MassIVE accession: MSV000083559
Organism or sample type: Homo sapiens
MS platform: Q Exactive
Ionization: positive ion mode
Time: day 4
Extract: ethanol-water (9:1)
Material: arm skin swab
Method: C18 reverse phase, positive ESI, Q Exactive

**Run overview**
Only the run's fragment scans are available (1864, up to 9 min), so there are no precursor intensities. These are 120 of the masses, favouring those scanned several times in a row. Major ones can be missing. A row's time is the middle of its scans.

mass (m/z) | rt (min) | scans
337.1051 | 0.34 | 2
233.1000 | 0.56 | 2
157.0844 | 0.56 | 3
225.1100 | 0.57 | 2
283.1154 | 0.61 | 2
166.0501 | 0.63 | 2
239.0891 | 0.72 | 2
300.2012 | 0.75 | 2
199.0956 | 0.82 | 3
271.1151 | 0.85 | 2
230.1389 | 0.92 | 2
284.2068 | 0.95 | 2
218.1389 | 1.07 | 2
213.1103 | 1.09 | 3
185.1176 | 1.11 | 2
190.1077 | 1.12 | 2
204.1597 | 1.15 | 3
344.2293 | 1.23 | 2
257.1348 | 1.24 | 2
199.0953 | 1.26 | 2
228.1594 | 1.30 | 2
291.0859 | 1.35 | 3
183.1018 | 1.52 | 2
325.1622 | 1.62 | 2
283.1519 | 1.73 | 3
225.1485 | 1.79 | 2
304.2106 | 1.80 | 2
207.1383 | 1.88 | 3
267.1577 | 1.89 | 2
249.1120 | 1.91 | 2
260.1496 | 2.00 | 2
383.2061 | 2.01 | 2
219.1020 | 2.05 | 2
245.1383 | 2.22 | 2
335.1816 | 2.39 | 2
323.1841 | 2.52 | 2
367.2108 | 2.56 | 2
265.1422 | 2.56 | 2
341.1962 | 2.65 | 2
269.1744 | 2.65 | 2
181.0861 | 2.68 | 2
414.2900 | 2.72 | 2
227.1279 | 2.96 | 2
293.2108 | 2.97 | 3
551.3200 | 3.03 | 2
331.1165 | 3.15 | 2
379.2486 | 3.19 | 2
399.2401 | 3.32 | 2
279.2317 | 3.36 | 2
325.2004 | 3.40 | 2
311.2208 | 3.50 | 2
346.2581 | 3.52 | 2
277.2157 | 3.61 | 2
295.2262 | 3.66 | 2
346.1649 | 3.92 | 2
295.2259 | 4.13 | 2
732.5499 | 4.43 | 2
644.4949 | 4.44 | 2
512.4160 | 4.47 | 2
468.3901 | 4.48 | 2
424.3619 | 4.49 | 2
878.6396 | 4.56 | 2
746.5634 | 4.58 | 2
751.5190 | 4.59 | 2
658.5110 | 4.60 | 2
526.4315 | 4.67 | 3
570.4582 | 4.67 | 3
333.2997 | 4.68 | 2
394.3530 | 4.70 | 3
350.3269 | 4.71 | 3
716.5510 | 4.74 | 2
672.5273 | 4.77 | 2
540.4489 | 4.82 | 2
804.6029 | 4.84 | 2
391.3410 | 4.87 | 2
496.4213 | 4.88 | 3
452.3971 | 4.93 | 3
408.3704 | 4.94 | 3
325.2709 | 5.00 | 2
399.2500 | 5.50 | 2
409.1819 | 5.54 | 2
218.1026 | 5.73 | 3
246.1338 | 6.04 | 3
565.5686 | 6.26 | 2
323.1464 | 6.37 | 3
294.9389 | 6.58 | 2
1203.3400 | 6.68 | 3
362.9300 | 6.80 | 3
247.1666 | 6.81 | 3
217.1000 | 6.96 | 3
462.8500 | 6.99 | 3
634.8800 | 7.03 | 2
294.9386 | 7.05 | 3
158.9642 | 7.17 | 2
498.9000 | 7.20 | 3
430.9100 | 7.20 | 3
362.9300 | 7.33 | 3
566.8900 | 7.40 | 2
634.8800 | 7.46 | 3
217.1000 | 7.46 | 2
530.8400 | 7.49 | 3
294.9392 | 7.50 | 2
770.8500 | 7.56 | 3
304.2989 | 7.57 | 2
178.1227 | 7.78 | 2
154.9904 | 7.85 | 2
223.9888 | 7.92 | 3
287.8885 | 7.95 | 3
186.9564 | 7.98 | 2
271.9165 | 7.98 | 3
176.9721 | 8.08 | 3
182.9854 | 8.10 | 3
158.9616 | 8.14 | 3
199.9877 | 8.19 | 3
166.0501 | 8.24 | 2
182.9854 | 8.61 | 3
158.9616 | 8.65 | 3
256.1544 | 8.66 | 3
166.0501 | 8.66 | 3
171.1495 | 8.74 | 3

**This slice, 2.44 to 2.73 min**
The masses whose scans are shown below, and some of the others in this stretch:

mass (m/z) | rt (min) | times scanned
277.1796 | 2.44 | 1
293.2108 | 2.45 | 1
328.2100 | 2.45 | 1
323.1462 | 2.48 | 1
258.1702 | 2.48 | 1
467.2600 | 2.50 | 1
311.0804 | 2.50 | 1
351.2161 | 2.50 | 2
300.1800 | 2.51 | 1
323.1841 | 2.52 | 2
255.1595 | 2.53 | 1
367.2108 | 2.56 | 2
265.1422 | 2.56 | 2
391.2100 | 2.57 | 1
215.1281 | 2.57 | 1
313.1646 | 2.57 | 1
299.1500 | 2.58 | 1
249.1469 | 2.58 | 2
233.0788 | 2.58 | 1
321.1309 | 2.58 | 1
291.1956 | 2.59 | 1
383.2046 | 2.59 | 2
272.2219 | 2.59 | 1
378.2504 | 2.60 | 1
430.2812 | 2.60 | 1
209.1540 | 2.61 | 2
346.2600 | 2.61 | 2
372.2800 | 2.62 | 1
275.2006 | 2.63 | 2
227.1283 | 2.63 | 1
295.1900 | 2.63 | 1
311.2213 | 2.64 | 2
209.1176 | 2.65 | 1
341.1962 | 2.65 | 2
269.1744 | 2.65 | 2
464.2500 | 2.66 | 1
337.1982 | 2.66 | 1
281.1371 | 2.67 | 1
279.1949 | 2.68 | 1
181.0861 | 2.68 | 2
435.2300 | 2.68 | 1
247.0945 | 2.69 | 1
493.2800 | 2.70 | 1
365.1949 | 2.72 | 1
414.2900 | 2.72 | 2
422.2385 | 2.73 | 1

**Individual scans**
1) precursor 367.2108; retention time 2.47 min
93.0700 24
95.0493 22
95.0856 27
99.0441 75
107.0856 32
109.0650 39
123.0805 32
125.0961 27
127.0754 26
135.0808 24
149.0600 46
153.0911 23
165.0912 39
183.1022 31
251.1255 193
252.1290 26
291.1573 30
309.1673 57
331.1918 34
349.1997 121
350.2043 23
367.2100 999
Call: Probably not a sample metabolite as such: magnesium adduct ion, MgC16H36O5Cl+.

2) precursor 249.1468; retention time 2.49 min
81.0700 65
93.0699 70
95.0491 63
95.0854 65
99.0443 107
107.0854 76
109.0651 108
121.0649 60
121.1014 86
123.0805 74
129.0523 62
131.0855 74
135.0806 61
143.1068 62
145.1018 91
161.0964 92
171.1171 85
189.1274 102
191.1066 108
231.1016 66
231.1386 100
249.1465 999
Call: Likely formula C13H22O3 ([M+Na]+, ion C13H22NaO3+). This ion alone may not settle the call.
Peak formulas, by exact mass:
  81.0700 C6H9+ (loss of C7H13NaO3)
  93.0699 C7H9+ (loss of C6H13NaO3)
  95.0491 C6H7O+ (loss of C7H15NaO2)
  95.0854 C7H11+ (loss of C6H11NaO3)
  99.0443 C5H7O2+ (loss of C8H15NaO)
  107.0854 C8H11+ (loss of C5H11NaO3)
  109.0651 C7H9O+ (loss of C6H13NaO2)
  121.0649 C8H9O+
  121.1014 C9H13+ (loss of C4H9NaO3)
  123.0805 C8H11O+ (loss of C5H11NaO2)
  129.0523 C4H10NaO3+ (loss of C9H12)
  131.0855 C10H11+
  135.0806 C9H11O+
  143.1068 C8H15O2+ (loss of C5H7NaO)
  145.1018 C11H13+
  161.0964 C11H13O+
  171.1171 C13H15+
  189.1274 C13H17O+
  249.1465 C13H22NaO3+ precursor

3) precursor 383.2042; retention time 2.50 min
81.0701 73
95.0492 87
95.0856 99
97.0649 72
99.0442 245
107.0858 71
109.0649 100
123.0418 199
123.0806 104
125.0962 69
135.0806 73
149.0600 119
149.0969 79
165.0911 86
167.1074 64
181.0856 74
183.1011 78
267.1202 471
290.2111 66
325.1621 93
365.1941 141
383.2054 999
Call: Ion formula probably C20H31O7+. This scan alone may not settle the call.
Peak formulas, by exact mass:
  81.0701 C6H9+
  95.0492 C6H7O+
  95.0856 C7H11+
  97.0649 C6H9O+
  99.0442 C5H7O2+
  107.0858 C8H11+
  109.0649 C7H9O+
  123.0806 C8H11O+
  125.0962 C8H13O+
  135.0806 C9H11O+
  149.0600 C9H9O2+
  149.0969 C10H13O+
  165.0911 C10H13O2+
  167.1074 C10H15O2+
  181.0856 C10H13O3+
  183.1011 C10H15O3+
  365.1941 C20H29O6+ (loss of H2O)
  383.2054 C20H31O7+ precursor

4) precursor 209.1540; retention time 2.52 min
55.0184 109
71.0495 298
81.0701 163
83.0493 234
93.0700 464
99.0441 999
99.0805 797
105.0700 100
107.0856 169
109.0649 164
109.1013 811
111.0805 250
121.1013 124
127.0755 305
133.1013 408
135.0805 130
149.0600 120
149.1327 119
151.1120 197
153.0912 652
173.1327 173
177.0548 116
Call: Composition C13H21O2+; not identified further.
Peak formulas, by exact mass:
  55.0184 C3H3O+ (loss of C10H18O)
  71.0495 C4H7O+ (loss of C9H14O)
  81.0701 C6H9+ (loss of C7H12O2)
  83.0493 C5H7O+ (loss of C8H14O)
  93.0700 C7H9+ (loss of C6H12O2)
  99.0441 C5H7O2+ (loss of C8H14)
  99.0805 C6H11O+ (loss of C7H10O)
  105.0700 C8H9+ (loss of C5H12O2)
  107.0856 C8H11+ (loss of C5H10O2)
  109.0649 C7H9O+ (loss of C6H12O)
  109.1013 C8H13+ (loss of C5H8O2)
  111.0805 C7H11O+ (loss of C6H10O)
  121.1013 C9H13+ (loss of C4H8O2)
  127.0755 C7H11O2+ (loss of C6H10)
  133.1013 C10H13+ (loss of C3H8O2)
  135.0805 C9H11O+ (loss of C4H10O)
  149.1327 C11H17+ (loss of C2H4O2)
  151.1120 C10H15O+ (loss of C3H6O)
  153.0912 C9H13O2+ (loss of C4H8)
  173.1327 C13H17+ (loss of 2 H2O)

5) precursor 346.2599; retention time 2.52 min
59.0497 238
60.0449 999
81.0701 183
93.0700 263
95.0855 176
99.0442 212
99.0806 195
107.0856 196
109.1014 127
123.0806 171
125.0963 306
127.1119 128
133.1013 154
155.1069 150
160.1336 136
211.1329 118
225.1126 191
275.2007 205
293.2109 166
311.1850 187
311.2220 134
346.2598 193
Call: Ion formula probably C18H36NO5+. This scan alone may not settle the call.
Peak formulas, by exact mass:
  59.0497 C3H7O+
  81.0701 C6H9+
  93.0700 C7H9+
  95.0855 C7H11+
  99.0442 C5H7O2+
  99.0806 C6H11O+
  107.0856 C8H11+
  109.1014 C8H13+
  123.0806 C8H11O+
  125.0963 C8H13O+
  127.1119 C8H15O+
  133.1013 C10H13+
  155.1069 C9H15O2+ (loss of C9H21NO3)
  160.1336 C8H18NO2+ (loss of C10H18O3)
  275.2007 C18H27O2+
  293.2109 C18H29O3+ (loss of 2 H2O + NH3)
  311.2220 C18H31O4+ (loss of H2O + NH3)
  346.2598 C18H36NO5+ precursor

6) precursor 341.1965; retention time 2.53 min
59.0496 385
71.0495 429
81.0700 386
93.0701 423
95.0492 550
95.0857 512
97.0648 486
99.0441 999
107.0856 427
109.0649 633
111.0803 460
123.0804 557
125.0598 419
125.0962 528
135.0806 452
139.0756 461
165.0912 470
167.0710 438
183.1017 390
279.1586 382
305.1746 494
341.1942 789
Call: Composition C18H29O6+; not identified further. This ion alone may not settle the call.
Peak formulas, by exact mass:
  59.0496 C3H7O+
  71.0495 C4H7O+
  81.0700 C6H9+
  93.0701 C7H9+
  95.0492 C6H7O+
  95.0857 C7H11+
  97.0648 C6H9O+
  99.0441 C5H7O2+
  107.0856 C8H11+
  109.0649 C7H9O+
  111.0803 C7H11O+
  123.0804 C8H11O+
  125.0598 C7H9O2+
  125.0962 C8H13O+
  135.0806 C9H11O+
  139.0756 C8H11O2+
  165.0912 C10H13O2+ (loss of C8H16O4)
  167.0710 C9H11O3+ (loss of C9H18O3)
  183.1017 C10H15O3+ (loss of C8H14O3)
  279.1586 C16H23O4+ (loss of C2H6O2)
  305.1746 C18H25O4+ (loss of 2 H2O)
  341.1942 C18H29O6+ precursor

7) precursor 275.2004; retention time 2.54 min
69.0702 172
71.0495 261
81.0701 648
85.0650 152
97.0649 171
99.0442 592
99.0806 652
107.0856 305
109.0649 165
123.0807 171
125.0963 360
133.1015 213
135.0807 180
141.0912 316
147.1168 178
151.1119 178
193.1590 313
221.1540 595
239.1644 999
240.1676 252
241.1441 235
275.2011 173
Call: Composition C18H27O2+; not identified further.
Peak formulas, by exact mass:
  69.0702 C5H9+
  71.0495 C4H7O+
  81.0701 C6H9+ (loss of C12H18O2)
  85.0650 C5H9O+ (loss of C13H18O)
  97.0649 C6H9O+ (loss of C12H18O)
  99.0442 C5H7O2+ (loss of C13H20)
  99.0806 C6H11O+ (loss of C12H16O)
  107.0856 C8H11+ (loss of C10H16O2)
  109.0649 C7H9O+ (loss of C11H18O)
  123.0807 C8H11O+ (loss of C10H16O)
  125.0963 C8H13O+ (loss of C10H14O)
  133.1015 C10H13+ (loss of C8H14O2)
  135.0807 C9H11O+ (loss of C9H16O)
  141.0912 C8H13O2+ (loss of C10H14)
  147.1168 C11H15+ (loss of C7H12O2)
  151.1119 C10H15O+ (loss of C8H12O)
  193.1590 C13H21O+ (loss of C5H6O)
  221.1540 C14H21O2+ (loss of C4H6)
  275.2011 C18H27O2+ precursor

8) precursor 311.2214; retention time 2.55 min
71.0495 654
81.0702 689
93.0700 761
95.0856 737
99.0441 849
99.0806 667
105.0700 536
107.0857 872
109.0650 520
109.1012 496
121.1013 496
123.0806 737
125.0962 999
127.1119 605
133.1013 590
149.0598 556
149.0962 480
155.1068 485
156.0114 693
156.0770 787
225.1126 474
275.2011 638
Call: Composition C18H31O4+; not identified further.
Peak formulas, by exact mass:
  71.0495 C4H7O+
  81.0702 C6H9+
  93.0700 C7H9+
  95.0856 C7H11+
  99.0441 C5H7O2+
  99.0806 C6H11O+
  105.0700 C8H9+
  107.0857 C8H11+
  109.0650 C7H9O+
  109.1012 C8H13+
  121.1013 C9H13+ (loss of C9H18O4)
  123.0806 C8H11O+ (loss of C10H20O3)
  125.0962 C8H13O+ (loss of C10H18O3)
  127.1119 C8H15O+ (loss of C10H16O3)
  133.1013 C10H13+ (loss of C8H18O4)
  149.0598 C9H9O2+
  149.0962 C10H13O+ (loss of C8H18O3)
  155.1068 C9H15O2+ (loss of C9H16O2)
  225.1126 C12H17O4+ (loss of C6H14)
  275.2011 C18H27O2+ (loss of 2 H2O)

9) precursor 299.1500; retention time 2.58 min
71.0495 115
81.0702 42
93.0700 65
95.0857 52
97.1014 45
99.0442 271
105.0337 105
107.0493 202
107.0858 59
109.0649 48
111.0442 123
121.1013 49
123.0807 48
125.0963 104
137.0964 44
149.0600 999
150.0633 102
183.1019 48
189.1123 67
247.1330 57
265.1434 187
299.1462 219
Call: Likely formula C15H22O6 ([M+H]+, ion C15H23O6+).
Peak formulas, by exact mass:
  71.0495 C4H7O+
  81.0702 C6H9+
  93.0700 C7H9+
  95.0857 C7H11+
  97.1014 C7H13+
  99.0442 C5H7O2+
  105.0337 C7H5O+ (loss of C8H18O5)
  107.0493 C7H7O+ (loss of C8H16O5)
  107.0858 C8H11+ (loss of C7H12O6)
  109.0649 C7H9O+ (loss of C8H14O5)
  111.0442 C6H7O2+ (loss of C9H16O4)
  121.1013 C9H13+ (loss of C6H10O6)
  123.0807 C8H11O+ (loss of C7H12O5)
  125.0963 C8H13O+ (loss of C7H10O5)
  137.0964 C9H13O+ (loss of C6H10O5)
  149.0600 C9H9O2+ (loss of C6H14O4)
  183.1019 C10H15O3+ (loss of C5H8O3)
  189.1123 C9H17O4+ (loss of C6H6O2)
  299.1462 C15H23O6+ precursor
Chance of each structure for C15H22O6 [M+H]+:
  2-[2-[2-(2-hydroxyethoxy)ethoxy]ethoxy]ethyl benzoate, O=C(OCCOCCOCCOCCO)c1ccccc1 0.49
  O=C(c1ccccc1)C(O)COCCOCCOCCO 0.04
  none of these 0.47

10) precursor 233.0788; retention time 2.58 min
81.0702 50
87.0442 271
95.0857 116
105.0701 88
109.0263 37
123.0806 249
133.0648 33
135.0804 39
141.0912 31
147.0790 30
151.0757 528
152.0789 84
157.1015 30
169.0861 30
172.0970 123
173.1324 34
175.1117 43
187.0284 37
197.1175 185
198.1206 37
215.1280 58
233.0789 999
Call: Likely formula C11H14O4 ([M+Na]+, ion C11H14NaO4+).
Peak formulas, by exact mass:
  81.0702 C6H9+ (loss of C5H5NaO4)
  87.0442 C4H7O2+ (loss of C7H7NaO2)
  95.0857 C7H11+ (loss of C4H3NaO4)
  105.0701 C8H9+ (loss of C3H5NaO4)
  109.0263 C4H6NaO2+ (loss of C7H8O2)
  123.0806 C8H11O+ (loss of C3H3NaO3)
  133.0648 C9H9O+ (loss of C2H5NaO3)
  135.0804 C9H11O+ (loss of C2H3NaO3)
  141.0912 C8H13O2+ (loss of C3HNaO2)
  147.0790 C8H12NaO+ (loss of C3H2O3)
  151.0757 C9H11O2+ (loss of C2H3NaO2)
  169.0861 C9H13O3+ (loss of C2HNaO)
  233.0789 C11H14NaO4+ precursor
Chance of each structure for C11H14O4 [M+Na]+:
  COc1ccc(CCC(=O)O)cc1OC 0.14
  none of these 0.86

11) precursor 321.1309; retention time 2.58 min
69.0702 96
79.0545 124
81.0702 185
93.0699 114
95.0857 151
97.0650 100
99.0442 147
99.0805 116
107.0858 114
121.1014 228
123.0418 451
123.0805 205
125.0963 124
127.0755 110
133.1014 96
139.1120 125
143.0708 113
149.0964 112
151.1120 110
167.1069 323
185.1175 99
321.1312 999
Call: Appears at about the same time as scan 9, and the two masses fit one molecule, C15H22O6, as [M+H]+ there and [M+Na]+ here. The ion is then C15H22NaO6+.
Peak formulas, by exact mass:
  69.0702 C5H9+
  79.0545 C6H7+
  81.0702 C6H9+
  93.0699 C7H9+
  95.0857 C7H11+
  97.0650 C6H9O+
  99.0442 C5H7O2+
  99.0805 C6H11O+
  107.0858 C8H11+
  121.1014 C9H13+
  123.0418 C5H8NaO2+ (loss of C10H14O4)
  123.0805 C8H11O+ (loss of C7H11NaO5)
  125.0963 C8H13O+ (loss of C7H9NaO5)
  127.0755 C7H11O2+ (loss of C8H11NaO4)
  133.1014 C10H13+ (loss of C5H9NaO6)
  139.1120 C9H15O+ (loss of C6H7NaO5)
  143.0708 C7H11O3+ (loss of C8H11NaO3)
  149.0964 C10H13O+ (loss of C5H9NaO5)
  151.1120 C10H15O+ (loss of C5H7NaO5)
  167.1069 C10H15O2+ (loss of C5H7NaO4)
  185.1175 C10H17O3+ (loss of C5H5NaO3)
  321.1312 C15H22NaO6+ precursor

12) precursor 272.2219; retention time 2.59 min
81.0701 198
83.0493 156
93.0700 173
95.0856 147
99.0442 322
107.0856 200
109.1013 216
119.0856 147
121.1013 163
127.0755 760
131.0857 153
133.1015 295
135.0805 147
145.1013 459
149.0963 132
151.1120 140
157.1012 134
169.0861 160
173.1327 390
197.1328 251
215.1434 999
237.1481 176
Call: Ion formula probably C15H30NO3+.
Peak formulas, by exact mass:
  81.0701 C6H9+ (loss of C9H21NO3)
  83.0493 C5H7O+ (loss of C10H23NO2)
  93.0700 C7H9+
  95.0856 C7H11+ (loss of C8H19NO3)
  99.0442 C5H7O2+ (loss of C10H23NO)
  107.0856 C8H11+
  109.1013 C8H13+ (loss of C7H17NO3)
  119.0856 C9H11+
  121.1013 C9H13+
  127.0755 C7H11O2+ (loss of C8H19NO)
  131.0857 C10H11+
  133.1015 C10H13+
  135.0805 C9H11O+
  145.1013 C11H13+
  149.0963 C10H13O+
  173.1327 C13H17+

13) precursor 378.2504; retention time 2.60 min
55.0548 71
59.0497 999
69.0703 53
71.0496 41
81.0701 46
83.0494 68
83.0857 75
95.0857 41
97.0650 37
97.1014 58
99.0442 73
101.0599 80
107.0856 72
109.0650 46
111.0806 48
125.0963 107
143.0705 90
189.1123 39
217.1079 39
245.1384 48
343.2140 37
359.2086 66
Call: Likely formula C18H32O7 ([M+NH4]+, ion C18H36NO7+).
Peak formulas, by exact mass:
  55.0548 C4H7+
  59.0497 C3H7O+
  69.0703 C5H9+
  71.0496 C4H7O+
  81.0701 C6H9+
  83.0494 C5H7O+
  83.0857 C6H11+
  95.0857 C7H11+
  97.1014 C7H13+
  99.0442 C5H7O2+
  101.0599 C5H9O2+
  107.0856 C8H11+
  109.0650 C7H9O+
  111.0806 C7H11O+
  125.0963 C8H13O+
  143.0705 C7H11O3+
  245.1384 C12H21O5+ (loss of C6H15NO2)

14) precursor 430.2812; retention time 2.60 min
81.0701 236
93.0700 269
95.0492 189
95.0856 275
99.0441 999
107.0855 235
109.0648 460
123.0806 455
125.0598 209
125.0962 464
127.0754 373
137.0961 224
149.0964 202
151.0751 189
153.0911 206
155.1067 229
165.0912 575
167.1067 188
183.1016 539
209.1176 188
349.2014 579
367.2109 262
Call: Likely formula C22H36O7 ([M+NH4]+, ion C22H40NO7+). This scan alone may not settle the call.
Peak formulas, by exact mass:
  81.0701 C6H9+
  93.0700 C7H9+
  95.0492 C6H7O+
  95.0856 C7H11+
  99.0441 C5H7O2+
  107.0855 C8H11+
  109.0648 C7H9O+
  123.0806 C8H11O+
  125.0598 C7H9O2+
  125.0962 C8H13O+
  127.0754 C7H11O2+
  137.0961 C9H13O+
  149.0964 C10H13O+
  151.0751 C9H11O2+
  153.0911 C9H13O2+
  155.1067 C9H15O2+
  165.0912 C10H13O2+
  167.1067 C10H15O2+
  183.1016 C10H15O3+
  209.1176 C12H17O3+
  349.2014 C20H29O5+
  367.2109 C20H31O6+

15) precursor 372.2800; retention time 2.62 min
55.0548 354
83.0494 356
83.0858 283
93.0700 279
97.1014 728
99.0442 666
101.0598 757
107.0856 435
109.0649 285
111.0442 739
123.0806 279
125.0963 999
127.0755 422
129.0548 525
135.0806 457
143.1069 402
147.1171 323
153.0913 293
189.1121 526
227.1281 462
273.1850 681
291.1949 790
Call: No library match. No confident formula. By mass alone: 147.1171 C11H15+, 107.0856 C8H11+, 97.1014 C7H13+, 93.0700 C7H9+, 83.0858 C6H11+, 83.0494 C5H7O+, 55.0548 C4H7+.

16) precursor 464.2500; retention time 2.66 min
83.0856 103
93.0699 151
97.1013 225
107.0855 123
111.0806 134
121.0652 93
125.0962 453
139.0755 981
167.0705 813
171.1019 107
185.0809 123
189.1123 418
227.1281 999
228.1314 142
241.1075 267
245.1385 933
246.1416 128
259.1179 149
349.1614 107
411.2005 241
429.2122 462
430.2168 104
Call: Ion formula probably C21H38NO10+.
Peak formulas, by exact mass:
  83.0856 C6H11+
  93.0699 C7H9+
  97.1013 C7H13+
  107.0855 C8H11+
  111.0806 C7H11O+
  121.0652 C8H9O+
  125.0962 C8H13O+
  139.0755 C8H11O2+
  167.0705 C9H11O3+
  171.1019 C9H15O3+
  185.0809 C9H13O4+
  189.1123 C9H17O4+
  227.1281 C12H19O4+
  241.1075 C12H17O5+
  245.1385 C12H21O5+
  259.1179 C12H19O6+
  411.2005 C21H31O8+ (loss of 2 H2O + NH3)
  429.2122 C21H33O9+ (loss of H2O + NH3)

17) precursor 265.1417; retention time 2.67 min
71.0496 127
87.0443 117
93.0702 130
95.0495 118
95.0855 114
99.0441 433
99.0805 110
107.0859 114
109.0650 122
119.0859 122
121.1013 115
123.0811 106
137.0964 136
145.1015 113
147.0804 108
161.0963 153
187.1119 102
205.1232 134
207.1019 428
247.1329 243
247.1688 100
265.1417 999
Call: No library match. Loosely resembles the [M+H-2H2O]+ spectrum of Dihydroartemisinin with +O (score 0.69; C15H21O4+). No confident formula. By mass alone: 137.0964 C9H13O+, 123.0811 C8H11O+, 121.1013 C9H13+, 107.0859 C8H11+, 95.0855 C7H11+, 95.0495 C6H7O+, 93.0702 C7H9+, 87.0443 C4H7O2+, 71.0496 C4H7O+.

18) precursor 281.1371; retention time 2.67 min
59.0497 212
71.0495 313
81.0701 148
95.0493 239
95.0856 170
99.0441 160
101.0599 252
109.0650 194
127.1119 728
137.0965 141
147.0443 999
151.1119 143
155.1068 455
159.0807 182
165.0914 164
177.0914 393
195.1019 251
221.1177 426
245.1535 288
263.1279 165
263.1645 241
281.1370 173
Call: Likely formula C15H20O5 ([M+H]+, ion C15H21O5+).
Peak formulas, by exact mass:
  59.0497 C3H7O+
  71.0495 C4H7O+
  81.0701 C6H9+
  95.0493 C6H7O+ (loss of C9H14O4)
  95.0856 C7H11+ (loss of C8H10O5)
  99.0441 C5H7O2+ (loss of C10H14O3)
  101.0599 C5H9O2+ (loss of C10H12O3)
  109.0650 C7H9O+ (loss of C8H12O4)
  127.1119 C8H15O+ (loss of C7H6O4)
  137.0965 C9H13O+ (loss of C6H8O4)
  147.0443 C9H7O2+ (loss of C6H14O3)
  151.1119 C10H15O+ (loss of C5H6O4)
  155.1068 C9H15O2+ (loss of C6H6O3)
  159.0807 C11H11O+ (loss of C4H10O4)
  165.0914 C10H13O2+ (loss of C5H8O3)
  177.0914 C11H13O2+ (loss of C4H8O3)
  195.1019 C11H15O3+ (loss of C4H6O2)
  221.1177 C13H17O3+ (loss of C2H4O2)
  263.1279 C15H19O4+ (loss of H2O)
  281.1370 C15H21O5+ precursor
Chance of each structure for C15H20O5 [M+H]+:
  Phaseic acid, CC(C=CC1(O)C2(C)COC1(C)CC(=O)C2)=CC(=O)O 0.31
  none of these 0.69

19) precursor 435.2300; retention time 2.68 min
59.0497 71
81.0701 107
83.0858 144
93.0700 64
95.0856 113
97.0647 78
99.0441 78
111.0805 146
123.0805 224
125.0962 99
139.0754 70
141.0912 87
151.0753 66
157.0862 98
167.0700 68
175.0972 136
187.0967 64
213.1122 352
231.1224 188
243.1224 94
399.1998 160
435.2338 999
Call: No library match. Formula candidates: C24H36O5P+, score 0.14. By mass alone: 95.0856 C7H11+, 93.0700 C7H9+, 83.0858 C6H11+, 81.0701 C6H9+, 59.0497 C3H7O+.

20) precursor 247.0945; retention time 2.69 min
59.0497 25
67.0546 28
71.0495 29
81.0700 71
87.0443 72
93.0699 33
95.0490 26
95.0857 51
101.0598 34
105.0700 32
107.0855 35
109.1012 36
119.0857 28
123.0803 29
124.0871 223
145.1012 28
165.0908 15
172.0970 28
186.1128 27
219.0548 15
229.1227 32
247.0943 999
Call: Ion formula probably C12H16NaO4+.
Peak formulas, by exact mass:
  59.0497 C3H7O+ (loss of C9H9NaO3)
  67.0546 C5H7+ (loss of C7H9NaO4)
  71.0495 C4H7O+ (loss of C8H9NaO3)
  81.0700 C6H9+ (loss of C6H7NaO4)
  87.0443 C4H7O2+ (loss of C8H9NaO2)
  93.0699 C7H9+ (loss of C5H7NaO4)
  95.0490 C6H7O+ (loss of C6H9NaO3)
  95.0857 C7H11+ (loss of C5H5NaO4)
  101.0598 C5H9O2+ (loss of C7H7NaO2)
  105.0700 C8H9+ (loss of C4H7NaO4)
  107.0855 C8H11+ (loss of C4H5NaO4)
  109.1012 C8H13+ (loss of C4H3NaO4)
  119.0857 C9H11+ (loss of C3H5NaO4)
  123.0803 C8H11O+ (loss of C4H5NaO3)
  145.1012 C11H13+ (loss of CH3NaO4)
  165.0908 C10H13O2+ (loss of C2H3NaO2)
  247.0943 C12H16NaO4+ precursor

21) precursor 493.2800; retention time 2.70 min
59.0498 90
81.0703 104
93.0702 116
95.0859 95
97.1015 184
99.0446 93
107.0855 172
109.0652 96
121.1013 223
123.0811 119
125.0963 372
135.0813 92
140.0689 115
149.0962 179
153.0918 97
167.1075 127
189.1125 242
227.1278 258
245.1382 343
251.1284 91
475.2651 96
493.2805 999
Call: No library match. Formula candidates: C27H41O8+, score 0.72. If C27H41O8+: fragments: 251.1284 C14H19O4+, 245.1382 C12H21O5+, 227.1278 C12H19O4+, 189.1125 C9H17O4+, 167.1075 C10H15O2+, 153.0918 C9H13O2+, 149.0962 C10H13O+, 135.0813 C9H11O+, 125.0963 C8H13O+, 123.0811 C8H11O+, 121.1013 C9H13+, 109.0652 C7H9O+, 107.0855 C8H11+, 99.0446 C5H7O2+, 97.1015 C7H13+, 95.0859 C7H11+, 93.0702 C7H9+, 81.0703 C6H9+, 59.0498 C3H7O+.

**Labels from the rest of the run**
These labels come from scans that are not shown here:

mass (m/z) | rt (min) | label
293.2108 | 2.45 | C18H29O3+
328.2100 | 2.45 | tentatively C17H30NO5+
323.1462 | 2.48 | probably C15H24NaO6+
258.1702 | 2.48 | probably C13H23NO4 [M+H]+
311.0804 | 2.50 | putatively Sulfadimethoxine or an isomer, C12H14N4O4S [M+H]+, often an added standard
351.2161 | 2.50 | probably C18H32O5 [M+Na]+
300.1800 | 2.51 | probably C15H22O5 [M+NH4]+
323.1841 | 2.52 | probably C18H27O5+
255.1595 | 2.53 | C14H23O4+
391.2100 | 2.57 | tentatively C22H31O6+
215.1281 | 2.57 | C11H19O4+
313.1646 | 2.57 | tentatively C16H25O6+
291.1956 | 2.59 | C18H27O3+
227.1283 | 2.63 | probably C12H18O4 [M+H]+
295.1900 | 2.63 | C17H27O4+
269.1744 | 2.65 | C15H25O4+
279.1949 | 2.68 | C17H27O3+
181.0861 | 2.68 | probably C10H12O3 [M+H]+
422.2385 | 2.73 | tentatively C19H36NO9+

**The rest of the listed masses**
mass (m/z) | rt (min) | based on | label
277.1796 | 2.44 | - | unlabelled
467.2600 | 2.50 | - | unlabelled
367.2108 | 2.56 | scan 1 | probably a magnesium adduct ion
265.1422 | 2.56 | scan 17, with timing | probably [M+H-H2O]+ of the molecule that gives 300.1800 (C15H22O5)
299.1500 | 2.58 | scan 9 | probably C15H22O6 [M+H]+
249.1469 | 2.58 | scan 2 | probably C13H22O3 [M+Na]+
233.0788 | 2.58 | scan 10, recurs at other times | probably C11H14O4 [M+Na]+ (perhaps background, or a peak's tail)
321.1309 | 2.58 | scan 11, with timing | probably [M+Na]+ of the molecule that gives 299.1500 (C15H22O6)
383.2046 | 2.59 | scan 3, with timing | tentatively C20H31O7+, though it may just be [M+Na]+ of the molecule that gives 378.2504 (C18H32O7)
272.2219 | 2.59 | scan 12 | tentatively C15H30NO3+
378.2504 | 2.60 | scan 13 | probably C18H32O7 [M+NH4]+
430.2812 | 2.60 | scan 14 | probably C22H36O7 [M+NH4]+
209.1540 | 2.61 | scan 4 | C13H21O2+
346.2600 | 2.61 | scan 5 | tentatively C18H36NO5+
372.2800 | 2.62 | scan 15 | unlabelled
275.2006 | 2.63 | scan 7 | C18H27O2+
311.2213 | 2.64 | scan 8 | C18H31O4+
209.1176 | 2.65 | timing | probably [M+H-H2O]+ of the molecule that gives 227.1283 (C12H18O4)
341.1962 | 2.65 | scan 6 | probably C18H29O6+
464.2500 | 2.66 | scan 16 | tentatively C21H38NO10+
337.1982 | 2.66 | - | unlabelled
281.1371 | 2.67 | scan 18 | probably C15H20O5 [M+H]+
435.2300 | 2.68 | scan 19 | unlabelled
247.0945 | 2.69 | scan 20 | tentatively C12H16NaO4+
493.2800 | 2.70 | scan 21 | unlabelled
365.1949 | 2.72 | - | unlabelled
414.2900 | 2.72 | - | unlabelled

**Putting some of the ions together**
- At 2.51 min, 2 masses probably come from one molecule, C15H22O5: 300.1800 [M+NH4]+ and 265.1422 [M+H-H2O]+.
- At 2.58 min, 2 masses probably come from one molecule, C15H22O6: 299.1500 [M+H]+ and 321.1309 [M+Na]+.
- At 2.63 min, 2 masses probably come from one molecule, C12H18O4: 227.1283 [M+H]+ and 209.1176 [M+H-H2O]+.